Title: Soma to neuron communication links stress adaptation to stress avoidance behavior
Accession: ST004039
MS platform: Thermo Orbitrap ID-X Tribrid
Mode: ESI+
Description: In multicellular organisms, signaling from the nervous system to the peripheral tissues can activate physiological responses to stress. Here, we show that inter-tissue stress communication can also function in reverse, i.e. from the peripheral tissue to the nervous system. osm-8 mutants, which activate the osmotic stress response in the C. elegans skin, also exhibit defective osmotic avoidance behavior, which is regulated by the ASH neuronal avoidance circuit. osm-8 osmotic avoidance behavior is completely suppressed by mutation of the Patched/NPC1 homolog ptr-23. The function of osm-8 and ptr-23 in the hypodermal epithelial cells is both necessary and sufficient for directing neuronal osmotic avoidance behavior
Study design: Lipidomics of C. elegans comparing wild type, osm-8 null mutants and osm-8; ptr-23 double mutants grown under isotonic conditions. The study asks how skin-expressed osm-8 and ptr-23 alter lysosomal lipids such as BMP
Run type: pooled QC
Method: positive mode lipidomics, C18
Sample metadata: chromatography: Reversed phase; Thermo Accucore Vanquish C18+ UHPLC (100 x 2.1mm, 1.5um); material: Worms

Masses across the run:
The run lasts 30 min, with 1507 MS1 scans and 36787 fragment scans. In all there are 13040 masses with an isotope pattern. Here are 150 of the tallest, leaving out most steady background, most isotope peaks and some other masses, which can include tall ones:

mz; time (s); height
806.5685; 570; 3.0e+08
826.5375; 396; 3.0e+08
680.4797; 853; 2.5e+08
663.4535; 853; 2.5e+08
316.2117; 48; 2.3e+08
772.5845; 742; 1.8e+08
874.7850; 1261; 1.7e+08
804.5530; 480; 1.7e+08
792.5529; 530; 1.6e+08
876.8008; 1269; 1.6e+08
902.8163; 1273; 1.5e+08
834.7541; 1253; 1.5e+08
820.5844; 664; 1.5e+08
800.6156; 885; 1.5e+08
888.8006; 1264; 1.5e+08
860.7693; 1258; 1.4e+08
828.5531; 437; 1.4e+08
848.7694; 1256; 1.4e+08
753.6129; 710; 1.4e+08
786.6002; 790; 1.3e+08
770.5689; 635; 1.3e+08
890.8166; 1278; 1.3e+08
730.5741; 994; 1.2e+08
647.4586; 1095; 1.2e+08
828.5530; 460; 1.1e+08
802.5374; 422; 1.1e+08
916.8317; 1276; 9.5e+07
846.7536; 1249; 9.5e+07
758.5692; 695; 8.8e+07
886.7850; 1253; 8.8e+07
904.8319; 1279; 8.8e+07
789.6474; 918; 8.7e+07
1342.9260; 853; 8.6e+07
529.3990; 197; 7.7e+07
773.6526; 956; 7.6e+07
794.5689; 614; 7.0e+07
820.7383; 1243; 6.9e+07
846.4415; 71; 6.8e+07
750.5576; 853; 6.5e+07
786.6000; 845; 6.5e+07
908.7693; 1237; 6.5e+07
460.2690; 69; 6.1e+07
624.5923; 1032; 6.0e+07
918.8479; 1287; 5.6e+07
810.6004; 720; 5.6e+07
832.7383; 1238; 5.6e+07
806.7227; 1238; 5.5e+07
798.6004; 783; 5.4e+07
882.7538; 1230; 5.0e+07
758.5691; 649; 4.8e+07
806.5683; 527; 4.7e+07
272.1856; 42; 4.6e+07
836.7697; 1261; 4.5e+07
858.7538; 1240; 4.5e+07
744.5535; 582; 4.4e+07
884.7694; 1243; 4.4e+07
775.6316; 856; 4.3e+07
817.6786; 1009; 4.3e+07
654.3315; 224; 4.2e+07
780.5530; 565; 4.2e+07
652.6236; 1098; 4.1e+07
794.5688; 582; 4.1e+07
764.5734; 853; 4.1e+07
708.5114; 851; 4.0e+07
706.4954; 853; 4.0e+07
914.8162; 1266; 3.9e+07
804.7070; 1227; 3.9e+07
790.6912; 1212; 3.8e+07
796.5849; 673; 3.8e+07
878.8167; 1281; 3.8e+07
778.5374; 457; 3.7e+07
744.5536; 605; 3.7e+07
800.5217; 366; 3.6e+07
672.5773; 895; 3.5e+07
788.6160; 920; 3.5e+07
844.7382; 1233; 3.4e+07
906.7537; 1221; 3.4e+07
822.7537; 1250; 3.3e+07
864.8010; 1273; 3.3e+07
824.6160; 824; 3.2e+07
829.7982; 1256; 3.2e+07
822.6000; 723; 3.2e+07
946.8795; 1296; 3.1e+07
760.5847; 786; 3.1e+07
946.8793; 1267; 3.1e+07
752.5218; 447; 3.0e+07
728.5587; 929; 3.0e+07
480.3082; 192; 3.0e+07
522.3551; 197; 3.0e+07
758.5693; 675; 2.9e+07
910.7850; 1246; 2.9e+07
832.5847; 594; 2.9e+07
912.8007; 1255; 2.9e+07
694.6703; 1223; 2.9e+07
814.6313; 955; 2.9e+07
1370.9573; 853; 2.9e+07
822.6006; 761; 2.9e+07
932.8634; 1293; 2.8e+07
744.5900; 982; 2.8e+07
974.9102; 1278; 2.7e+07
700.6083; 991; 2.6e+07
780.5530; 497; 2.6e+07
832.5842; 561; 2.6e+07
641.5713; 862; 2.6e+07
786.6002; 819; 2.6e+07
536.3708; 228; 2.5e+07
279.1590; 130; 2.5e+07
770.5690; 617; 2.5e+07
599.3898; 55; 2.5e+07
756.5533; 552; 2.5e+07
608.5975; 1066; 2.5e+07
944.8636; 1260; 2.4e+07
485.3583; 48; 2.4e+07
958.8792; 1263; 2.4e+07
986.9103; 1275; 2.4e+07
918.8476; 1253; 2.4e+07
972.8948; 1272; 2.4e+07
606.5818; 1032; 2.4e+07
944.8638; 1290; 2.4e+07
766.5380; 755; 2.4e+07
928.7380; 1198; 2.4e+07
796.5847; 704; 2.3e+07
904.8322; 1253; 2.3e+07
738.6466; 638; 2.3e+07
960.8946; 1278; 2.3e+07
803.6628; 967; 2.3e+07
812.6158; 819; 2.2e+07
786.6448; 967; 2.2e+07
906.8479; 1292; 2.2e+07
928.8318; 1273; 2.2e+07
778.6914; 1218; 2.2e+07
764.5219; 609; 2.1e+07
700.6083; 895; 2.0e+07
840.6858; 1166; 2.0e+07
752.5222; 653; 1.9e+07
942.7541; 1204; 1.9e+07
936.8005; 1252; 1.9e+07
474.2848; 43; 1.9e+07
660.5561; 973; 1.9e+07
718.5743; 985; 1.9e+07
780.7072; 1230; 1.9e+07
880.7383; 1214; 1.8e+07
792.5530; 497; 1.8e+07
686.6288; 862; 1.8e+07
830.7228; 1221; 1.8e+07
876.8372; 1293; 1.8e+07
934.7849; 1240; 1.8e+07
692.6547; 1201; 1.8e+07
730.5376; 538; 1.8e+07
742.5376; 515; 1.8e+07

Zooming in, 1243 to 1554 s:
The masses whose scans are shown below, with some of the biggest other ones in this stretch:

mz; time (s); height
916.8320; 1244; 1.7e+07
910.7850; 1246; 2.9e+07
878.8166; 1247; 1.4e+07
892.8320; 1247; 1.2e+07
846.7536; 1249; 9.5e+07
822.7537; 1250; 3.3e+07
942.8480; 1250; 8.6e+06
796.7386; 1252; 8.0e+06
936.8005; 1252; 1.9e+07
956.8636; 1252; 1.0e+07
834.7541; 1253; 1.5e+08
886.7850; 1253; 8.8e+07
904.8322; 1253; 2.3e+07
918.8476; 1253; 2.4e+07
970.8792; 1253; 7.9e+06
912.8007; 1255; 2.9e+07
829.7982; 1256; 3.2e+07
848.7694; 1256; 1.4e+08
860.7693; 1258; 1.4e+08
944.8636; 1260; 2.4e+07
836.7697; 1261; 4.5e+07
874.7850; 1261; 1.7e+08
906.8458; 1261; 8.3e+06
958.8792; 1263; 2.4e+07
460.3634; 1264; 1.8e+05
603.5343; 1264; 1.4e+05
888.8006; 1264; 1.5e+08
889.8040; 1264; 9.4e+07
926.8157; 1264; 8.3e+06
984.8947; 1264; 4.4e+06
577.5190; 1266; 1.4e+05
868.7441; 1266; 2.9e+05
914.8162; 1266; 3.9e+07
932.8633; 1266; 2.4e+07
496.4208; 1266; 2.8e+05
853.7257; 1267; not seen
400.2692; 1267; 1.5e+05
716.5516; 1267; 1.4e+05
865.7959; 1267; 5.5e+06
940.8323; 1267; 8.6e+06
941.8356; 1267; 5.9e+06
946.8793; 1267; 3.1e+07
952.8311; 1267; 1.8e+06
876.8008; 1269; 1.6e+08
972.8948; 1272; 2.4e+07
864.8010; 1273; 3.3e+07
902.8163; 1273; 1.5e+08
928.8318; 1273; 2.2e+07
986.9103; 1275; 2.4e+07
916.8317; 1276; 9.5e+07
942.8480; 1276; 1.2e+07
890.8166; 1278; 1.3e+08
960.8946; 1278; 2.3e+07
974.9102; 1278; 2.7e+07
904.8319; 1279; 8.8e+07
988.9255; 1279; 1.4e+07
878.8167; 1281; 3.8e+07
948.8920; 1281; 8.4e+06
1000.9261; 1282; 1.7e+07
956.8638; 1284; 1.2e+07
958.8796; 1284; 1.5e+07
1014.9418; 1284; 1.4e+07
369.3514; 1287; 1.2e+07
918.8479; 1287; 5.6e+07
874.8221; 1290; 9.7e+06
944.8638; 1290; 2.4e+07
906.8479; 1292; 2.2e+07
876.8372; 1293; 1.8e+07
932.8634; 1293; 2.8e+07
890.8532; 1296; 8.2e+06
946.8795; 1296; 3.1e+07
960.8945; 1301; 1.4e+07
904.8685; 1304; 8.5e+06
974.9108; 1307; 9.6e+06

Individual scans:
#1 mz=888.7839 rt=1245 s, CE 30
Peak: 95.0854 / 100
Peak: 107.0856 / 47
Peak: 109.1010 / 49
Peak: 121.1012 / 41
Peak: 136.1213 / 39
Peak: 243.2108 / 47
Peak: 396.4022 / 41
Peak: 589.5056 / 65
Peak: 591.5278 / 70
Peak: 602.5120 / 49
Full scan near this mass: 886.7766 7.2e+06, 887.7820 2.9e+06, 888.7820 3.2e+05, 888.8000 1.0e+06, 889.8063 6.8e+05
Ion formula probably C56H104NO6+. The selected precursor is its M+2 isotope peak. (p = 0.68) The spectrum may be mixed.

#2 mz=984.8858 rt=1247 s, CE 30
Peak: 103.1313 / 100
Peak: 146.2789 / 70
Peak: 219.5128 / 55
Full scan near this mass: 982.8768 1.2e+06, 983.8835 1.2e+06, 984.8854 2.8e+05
Ion formula probably C63H116NO6+. The selected precursor is its M+2 isotope peak.

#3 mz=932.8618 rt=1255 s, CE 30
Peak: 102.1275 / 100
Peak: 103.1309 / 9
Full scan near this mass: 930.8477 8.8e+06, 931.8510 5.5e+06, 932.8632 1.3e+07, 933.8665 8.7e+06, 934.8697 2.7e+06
Ion formula probably C59H114NO6+. A better scan would help confirm this. (p = 0.74)

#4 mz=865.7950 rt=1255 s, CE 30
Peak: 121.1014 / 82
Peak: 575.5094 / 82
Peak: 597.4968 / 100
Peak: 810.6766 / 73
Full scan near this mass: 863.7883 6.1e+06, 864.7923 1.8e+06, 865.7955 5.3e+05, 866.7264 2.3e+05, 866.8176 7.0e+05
The ion is C53H105N2O6+. This ion alone may not settle the call. (p = 0.92)

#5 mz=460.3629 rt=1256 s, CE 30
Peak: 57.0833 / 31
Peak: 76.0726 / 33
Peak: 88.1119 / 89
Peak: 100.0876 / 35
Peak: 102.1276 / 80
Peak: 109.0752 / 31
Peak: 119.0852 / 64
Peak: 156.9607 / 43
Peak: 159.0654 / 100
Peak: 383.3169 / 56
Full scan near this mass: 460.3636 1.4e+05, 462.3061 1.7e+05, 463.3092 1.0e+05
The ion is C25H50NO6+. (p = 0.96)

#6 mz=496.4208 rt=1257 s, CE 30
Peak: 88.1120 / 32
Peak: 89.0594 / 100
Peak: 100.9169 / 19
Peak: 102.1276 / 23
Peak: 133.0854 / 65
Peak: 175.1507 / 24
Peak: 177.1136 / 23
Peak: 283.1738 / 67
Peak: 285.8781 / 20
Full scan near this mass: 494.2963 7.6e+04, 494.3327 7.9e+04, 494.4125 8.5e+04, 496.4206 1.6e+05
The ion is C26H58NO7+. (p = 0.92)

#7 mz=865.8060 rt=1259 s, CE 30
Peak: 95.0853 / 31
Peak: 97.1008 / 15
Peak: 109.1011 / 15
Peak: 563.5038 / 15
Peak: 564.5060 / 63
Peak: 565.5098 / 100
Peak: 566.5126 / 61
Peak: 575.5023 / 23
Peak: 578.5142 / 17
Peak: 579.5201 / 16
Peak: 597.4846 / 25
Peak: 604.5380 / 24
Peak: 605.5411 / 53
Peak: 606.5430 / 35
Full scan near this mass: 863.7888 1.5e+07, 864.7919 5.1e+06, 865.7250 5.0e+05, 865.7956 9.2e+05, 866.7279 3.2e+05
Ion formula probably C54H106NO6+. The selected precursor is its M+1 isotope peak.

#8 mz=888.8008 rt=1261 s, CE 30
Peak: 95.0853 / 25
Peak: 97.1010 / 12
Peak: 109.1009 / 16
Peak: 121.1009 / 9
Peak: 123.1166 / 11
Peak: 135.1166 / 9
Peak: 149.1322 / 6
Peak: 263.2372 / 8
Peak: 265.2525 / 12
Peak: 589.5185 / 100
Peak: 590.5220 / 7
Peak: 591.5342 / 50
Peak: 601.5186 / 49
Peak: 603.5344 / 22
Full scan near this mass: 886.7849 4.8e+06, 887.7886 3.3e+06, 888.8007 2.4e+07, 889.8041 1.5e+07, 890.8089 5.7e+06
Level 3: TG 53:3 | C56H102O6 | [M+NH4]+. Sum composition; the individual chains are not resolved.

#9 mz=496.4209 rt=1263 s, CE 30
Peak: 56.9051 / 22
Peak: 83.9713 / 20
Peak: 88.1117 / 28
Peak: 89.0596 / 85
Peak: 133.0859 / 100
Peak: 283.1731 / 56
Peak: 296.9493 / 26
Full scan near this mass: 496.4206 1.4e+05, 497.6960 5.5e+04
The ion is C26H58NO7+. (p = 0.92)

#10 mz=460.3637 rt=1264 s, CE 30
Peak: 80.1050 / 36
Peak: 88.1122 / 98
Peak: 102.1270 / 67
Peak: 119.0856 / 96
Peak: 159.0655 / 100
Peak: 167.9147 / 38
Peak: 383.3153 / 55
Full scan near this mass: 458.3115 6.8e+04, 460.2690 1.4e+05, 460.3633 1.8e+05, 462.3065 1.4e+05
The ion is C25H50NO6+. (p = 0.96)

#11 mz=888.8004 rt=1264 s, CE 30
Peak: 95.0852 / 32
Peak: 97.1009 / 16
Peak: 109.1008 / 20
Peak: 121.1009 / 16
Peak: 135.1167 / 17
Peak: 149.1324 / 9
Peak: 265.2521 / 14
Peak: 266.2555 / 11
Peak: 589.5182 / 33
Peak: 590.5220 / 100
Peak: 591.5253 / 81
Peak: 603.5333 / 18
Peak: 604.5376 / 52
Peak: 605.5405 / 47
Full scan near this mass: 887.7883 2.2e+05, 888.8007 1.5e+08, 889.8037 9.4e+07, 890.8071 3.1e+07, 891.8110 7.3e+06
Lipid: TG 53:3 (C56H102O6, [M+NH4]+). Only the total of carbons and double bonds is known.

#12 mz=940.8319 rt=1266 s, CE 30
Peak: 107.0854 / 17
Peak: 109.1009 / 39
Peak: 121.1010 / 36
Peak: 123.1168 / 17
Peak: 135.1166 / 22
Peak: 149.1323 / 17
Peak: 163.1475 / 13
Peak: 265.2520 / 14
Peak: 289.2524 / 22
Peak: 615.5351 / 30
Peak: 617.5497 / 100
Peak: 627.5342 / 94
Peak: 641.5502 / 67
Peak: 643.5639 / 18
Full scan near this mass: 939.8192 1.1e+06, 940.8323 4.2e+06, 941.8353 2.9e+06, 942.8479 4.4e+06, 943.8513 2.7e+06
Level 3: TG 57:5 | C60H106O6 | [M+NH4]+. Only the total of carbons and double bonds is known.

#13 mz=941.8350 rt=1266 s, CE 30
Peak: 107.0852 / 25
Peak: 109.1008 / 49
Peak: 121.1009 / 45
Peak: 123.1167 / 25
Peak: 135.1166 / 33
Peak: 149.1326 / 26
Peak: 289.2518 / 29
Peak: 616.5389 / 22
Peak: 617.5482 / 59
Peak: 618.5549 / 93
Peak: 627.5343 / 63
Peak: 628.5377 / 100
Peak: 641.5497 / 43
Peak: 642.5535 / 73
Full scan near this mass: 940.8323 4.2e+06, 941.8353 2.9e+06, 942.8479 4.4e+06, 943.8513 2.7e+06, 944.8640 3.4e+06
The ion is C60H110NO6+. (p = 0.97) Class: Glycerolipids. The selected precursor is its M+1 isotope peak.

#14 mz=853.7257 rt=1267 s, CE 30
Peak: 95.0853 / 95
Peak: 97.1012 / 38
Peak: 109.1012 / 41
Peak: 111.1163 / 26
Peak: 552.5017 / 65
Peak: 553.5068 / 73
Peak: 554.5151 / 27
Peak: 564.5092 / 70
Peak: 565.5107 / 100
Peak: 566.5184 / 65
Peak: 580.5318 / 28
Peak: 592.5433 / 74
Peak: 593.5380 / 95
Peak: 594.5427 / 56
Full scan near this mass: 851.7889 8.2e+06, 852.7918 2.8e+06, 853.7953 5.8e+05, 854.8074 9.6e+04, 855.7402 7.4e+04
Ion formula probably C53H98NaO6+. Some main peaks are unassigned, so the spectrum may be mixed.

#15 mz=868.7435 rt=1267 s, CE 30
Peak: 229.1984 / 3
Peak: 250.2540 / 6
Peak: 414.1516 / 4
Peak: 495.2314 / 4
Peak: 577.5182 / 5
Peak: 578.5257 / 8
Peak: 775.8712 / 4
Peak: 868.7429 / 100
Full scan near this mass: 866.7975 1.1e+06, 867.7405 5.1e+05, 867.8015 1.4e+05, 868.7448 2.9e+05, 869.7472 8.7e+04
Ion formula probably C54H100NaO6+. The selected precursor is its M+1 isotope peak.

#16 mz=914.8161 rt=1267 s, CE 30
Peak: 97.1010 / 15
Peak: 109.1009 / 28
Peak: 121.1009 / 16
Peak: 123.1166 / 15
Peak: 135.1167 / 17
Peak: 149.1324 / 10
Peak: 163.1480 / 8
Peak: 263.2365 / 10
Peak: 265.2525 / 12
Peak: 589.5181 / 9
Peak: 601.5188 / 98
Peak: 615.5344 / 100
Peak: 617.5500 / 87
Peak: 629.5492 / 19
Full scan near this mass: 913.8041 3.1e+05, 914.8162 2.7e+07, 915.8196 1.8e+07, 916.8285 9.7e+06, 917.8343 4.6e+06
Level 3: TG 55:4 | C58H104O6 | [M+NH4]+. Only the total of carbons and double bonds is known.

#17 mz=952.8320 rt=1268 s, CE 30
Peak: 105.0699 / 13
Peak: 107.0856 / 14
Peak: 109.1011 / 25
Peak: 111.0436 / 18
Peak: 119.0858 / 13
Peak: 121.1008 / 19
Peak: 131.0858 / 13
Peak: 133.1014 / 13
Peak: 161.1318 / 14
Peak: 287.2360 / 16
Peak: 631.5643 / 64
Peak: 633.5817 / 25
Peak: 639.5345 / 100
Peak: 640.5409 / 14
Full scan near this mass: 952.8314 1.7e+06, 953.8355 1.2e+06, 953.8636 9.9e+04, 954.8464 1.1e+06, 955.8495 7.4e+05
Likely formula C61H106O6 ([M+NH4]+, ion C61H110NO6+). (p = 1.00) Class: Glycerolipids.

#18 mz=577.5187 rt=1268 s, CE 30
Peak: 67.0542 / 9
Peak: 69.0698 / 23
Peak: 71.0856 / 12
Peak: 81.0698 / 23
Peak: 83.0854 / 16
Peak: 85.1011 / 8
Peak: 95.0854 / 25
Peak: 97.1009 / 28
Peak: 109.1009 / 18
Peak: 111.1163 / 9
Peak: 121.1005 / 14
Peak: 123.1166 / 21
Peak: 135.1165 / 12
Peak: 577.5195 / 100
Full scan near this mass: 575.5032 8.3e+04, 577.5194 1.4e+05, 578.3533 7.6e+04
The ion is C37H69O4+. (p = 1.00) Class: Glycerolipids.

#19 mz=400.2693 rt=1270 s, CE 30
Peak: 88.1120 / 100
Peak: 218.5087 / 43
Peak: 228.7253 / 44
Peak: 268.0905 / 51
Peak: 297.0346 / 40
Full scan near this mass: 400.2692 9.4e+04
Ion formula probably C21H38NO6+. Some main peaks are unassigned, so the spectrum may be mixed.

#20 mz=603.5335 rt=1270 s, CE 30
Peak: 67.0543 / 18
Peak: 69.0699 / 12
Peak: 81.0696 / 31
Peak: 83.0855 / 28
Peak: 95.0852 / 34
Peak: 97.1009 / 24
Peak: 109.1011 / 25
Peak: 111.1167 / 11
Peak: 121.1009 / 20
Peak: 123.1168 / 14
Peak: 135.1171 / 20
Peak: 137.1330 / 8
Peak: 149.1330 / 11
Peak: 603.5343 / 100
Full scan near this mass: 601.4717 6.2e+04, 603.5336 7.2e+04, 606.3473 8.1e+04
Appears at about the same time as scan 8, whose fragments include this mass, so it may be a piece formed before the scan. Going by this scan only: The ion is C39H71O4+. (p = 1.00) Class: Glycerolipids.

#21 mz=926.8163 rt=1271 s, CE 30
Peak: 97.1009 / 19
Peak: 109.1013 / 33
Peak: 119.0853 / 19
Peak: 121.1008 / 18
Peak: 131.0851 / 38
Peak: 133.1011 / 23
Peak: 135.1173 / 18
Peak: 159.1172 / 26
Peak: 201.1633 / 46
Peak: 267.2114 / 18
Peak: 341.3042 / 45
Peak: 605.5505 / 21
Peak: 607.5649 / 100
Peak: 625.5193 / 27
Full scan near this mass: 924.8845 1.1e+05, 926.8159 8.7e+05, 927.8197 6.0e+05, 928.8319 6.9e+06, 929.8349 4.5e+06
Likely formula C59H104O6 ([M+NH4]+, ion C59H108NO6+). (p = 0.96) Class: Glycerolipids.

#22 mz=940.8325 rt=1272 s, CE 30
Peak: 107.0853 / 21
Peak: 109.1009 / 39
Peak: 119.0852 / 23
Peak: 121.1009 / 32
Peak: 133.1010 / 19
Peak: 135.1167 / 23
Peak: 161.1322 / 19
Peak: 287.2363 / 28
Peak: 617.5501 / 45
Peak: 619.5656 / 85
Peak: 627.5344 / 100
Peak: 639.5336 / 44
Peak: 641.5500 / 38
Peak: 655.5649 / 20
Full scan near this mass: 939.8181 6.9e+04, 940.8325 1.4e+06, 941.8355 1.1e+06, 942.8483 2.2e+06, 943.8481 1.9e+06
Ion formula probably C60H110NO6+.

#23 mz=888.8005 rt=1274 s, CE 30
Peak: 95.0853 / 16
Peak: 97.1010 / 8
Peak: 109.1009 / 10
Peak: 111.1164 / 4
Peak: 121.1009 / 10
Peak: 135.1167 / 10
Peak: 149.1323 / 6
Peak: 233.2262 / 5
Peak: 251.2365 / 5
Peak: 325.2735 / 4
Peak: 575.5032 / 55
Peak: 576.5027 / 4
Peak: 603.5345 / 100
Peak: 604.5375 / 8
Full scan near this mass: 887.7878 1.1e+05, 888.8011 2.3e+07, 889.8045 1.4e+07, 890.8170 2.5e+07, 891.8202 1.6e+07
Lipid: TG 53:3 (C56H102O6, [M+NH4]+). Only the total of carbons and double bonds is known.

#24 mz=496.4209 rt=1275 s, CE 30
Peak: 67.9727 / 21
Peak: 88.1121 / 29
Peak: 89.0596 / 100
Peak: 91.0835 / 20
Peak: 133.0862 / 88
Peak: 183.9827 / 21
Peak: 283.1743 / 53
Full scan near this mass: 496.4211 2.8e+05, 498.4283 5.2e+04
The ion is C26H58NO7+. (p = 0.92)

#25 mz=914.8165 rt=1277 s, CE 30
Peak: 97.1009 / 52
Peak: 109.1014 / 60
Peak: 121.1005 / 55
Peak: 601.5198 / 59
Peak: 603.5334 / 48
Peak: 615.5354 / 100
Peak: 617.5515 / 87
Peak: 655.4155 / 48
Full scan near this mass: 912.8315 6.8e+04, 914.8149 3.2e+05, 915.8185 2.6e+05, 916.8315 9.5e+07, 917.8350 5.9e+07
Lipid: TG 55:4 (C58H104O6, [M+NH4]+).

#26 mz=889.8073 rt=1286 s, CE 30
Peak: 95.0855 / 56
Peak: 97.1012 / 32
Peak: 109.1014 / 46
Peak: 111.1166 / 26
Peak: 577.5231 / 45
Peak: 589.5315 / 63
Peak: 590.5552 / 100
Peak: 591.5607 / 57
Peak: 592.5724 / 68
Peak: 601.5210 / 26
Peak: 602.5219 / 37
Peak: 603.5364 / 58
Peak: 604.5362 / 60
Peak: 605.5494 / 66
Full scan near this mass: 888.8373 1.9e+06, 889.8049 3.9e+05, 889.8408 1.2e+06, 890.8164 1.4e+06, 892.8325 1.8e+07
Ion formula probably C56H106NO6+. The selected precursor is its M+1 isotope peak. The spectrum may be mixed.

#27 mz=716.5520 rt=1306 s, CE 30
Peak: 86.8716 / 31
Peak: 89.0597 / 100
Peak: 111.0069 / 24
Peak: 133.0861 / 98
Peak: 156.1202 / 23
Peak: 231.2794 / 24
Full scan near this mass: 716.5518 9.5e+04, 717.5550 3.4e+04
Ion formula probably C36H78NO12+. (p = 0.65)

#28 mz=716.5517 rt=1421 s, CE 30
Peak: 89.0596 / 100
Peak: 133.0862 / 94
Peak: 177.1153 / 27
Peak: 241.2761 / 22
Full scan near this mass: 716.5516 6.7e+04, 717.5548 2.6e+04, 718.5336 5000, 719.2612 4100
The ion is C36H78NO12+. (p = 0.94)

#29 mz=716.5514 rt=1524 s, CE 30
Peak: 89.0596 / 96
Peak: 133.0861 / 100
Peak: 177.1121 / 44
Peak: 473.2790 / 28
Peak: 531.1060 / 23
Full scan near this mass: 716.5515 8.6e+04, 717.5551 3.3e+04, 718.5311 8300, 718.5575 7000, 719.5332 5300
Likely formula C36H74O12 ([M+NH4]+, ion C36H78NO12+). (p = 0.72)

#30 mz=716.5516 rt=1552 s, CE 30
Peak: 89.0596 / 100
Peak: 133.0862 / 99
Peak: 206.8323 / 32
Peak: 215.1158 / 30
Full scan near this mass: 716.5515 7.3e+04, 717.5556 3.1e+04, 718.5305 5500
Ion formula probably C36H78NO12+. (p = 0.62)

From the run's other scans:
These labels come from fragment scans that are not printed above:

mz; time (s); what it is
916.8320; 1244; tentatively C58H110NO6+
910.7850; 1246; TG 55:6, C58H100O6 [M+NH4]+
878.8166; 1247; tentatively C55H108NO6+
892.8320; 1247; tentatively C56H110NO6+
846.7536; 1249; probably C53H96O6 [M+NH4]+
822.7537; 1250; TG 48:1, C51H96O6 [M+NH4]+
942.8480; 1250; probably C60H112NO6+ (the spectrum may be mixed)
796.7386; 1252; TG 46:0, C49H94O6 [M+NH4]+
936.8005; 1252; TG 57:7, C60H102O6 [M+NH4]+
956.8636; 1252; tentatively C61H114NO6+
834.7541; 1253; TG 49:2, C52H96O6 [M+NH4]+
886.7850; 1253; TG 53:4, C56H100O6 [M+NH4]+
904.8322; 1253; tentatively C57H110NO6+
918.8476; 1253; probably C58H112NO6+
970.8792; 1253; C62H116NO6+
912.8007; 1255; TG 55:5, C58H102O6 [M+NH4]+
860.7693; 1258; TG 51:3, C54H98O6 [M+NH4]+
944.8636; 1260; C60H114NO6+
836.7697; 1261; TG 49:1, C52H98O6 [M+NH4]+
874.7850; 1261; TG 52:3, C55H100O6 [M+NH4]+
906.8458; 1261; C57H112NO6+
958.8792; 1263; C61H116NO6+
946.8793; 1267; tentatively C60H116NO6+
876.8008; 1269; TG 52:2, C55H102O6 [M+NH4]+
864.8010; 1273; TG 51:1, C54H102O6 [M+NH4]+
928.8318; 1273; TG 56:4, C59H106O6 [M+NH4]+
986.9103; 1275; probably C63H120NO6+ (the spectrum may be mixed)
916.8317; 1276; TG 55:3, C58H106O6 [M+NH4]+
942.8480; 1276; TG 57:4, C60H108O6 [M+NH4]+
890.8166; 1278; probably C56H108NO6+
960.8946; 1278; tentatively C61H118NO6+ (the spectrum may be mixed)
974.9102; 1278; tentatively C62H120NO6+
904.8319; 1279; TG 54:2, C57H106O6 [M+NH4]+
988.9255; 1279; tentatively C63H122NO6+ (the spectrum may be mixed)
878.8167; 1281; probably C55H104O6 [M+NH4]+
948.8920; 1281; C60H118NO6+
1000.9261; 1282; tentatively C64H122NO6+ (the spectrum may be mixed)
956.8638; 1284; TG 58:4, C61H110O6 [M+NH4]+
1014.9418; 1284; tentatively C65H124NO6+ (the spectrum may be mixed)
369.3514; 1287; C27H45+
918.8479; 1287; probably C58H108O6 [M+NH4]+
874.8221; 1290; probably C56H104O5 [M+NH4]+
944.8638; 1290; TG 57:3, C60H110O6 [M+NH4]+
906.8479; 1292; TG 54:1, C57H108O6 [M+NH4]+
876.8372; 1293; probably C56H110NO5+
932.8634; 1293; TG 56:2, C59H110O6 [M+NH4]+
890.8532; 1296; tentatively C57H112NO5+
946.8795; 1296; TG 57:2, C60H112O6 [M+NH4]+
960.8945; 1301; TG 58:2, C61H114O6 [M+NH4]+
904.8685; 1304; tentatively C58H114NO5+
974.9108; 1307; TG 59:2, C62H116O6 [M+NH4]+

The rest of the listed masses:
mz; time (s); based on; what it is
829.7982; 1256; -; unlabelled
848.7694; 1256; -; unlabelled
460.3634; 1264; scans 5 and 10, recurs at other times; C25H50NO6+ (perhaps background, or a peak's tail)
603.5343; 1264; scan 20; C39H71O4+
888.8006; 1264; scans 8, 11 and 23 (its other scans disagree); TG 53:3, C56H102O6 [M+NH4]+
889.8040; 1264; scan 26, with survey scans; probably an isotope peak of 888.8006
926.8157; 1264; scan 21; probably C59H104O6 [M+NH4]+
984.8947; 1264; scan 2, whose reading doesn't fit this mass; unlabelled
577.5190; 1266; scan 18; C37H69O4+
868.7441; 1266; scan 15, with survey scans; probably an isotope peak of 867.7406
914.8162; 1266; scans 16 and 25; TG 55:4, C58H104O6 [M+NH4]+
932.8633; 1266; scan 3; tentatively C59H114NO6+
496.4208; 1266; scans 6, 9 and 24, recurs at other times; C26H58NO7+ (perhaps background, or a peak's tail)
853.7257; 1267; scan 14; tentatively C53H98NaO6+ (the spectrum may be mixed) (not in the survey scan, so doubtful)
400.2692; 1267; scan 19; tentatively C21H38NO6+ (the spectrum may be mixed)
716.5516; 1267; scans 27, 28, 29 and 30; probably C36H74O12 [M+NH4]+
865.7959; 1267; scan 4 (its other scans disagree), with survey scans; probably an isotope peak of 862.7853, and not the ion that its scan alone suggests
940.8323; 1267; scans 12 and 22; TG 57:5, C60H106O6 [M+NH4]+
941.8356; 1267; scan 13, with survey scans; probably an isotope peak of 940.8323
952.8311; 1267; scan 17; probably C61H106O6 [M+NH4]+
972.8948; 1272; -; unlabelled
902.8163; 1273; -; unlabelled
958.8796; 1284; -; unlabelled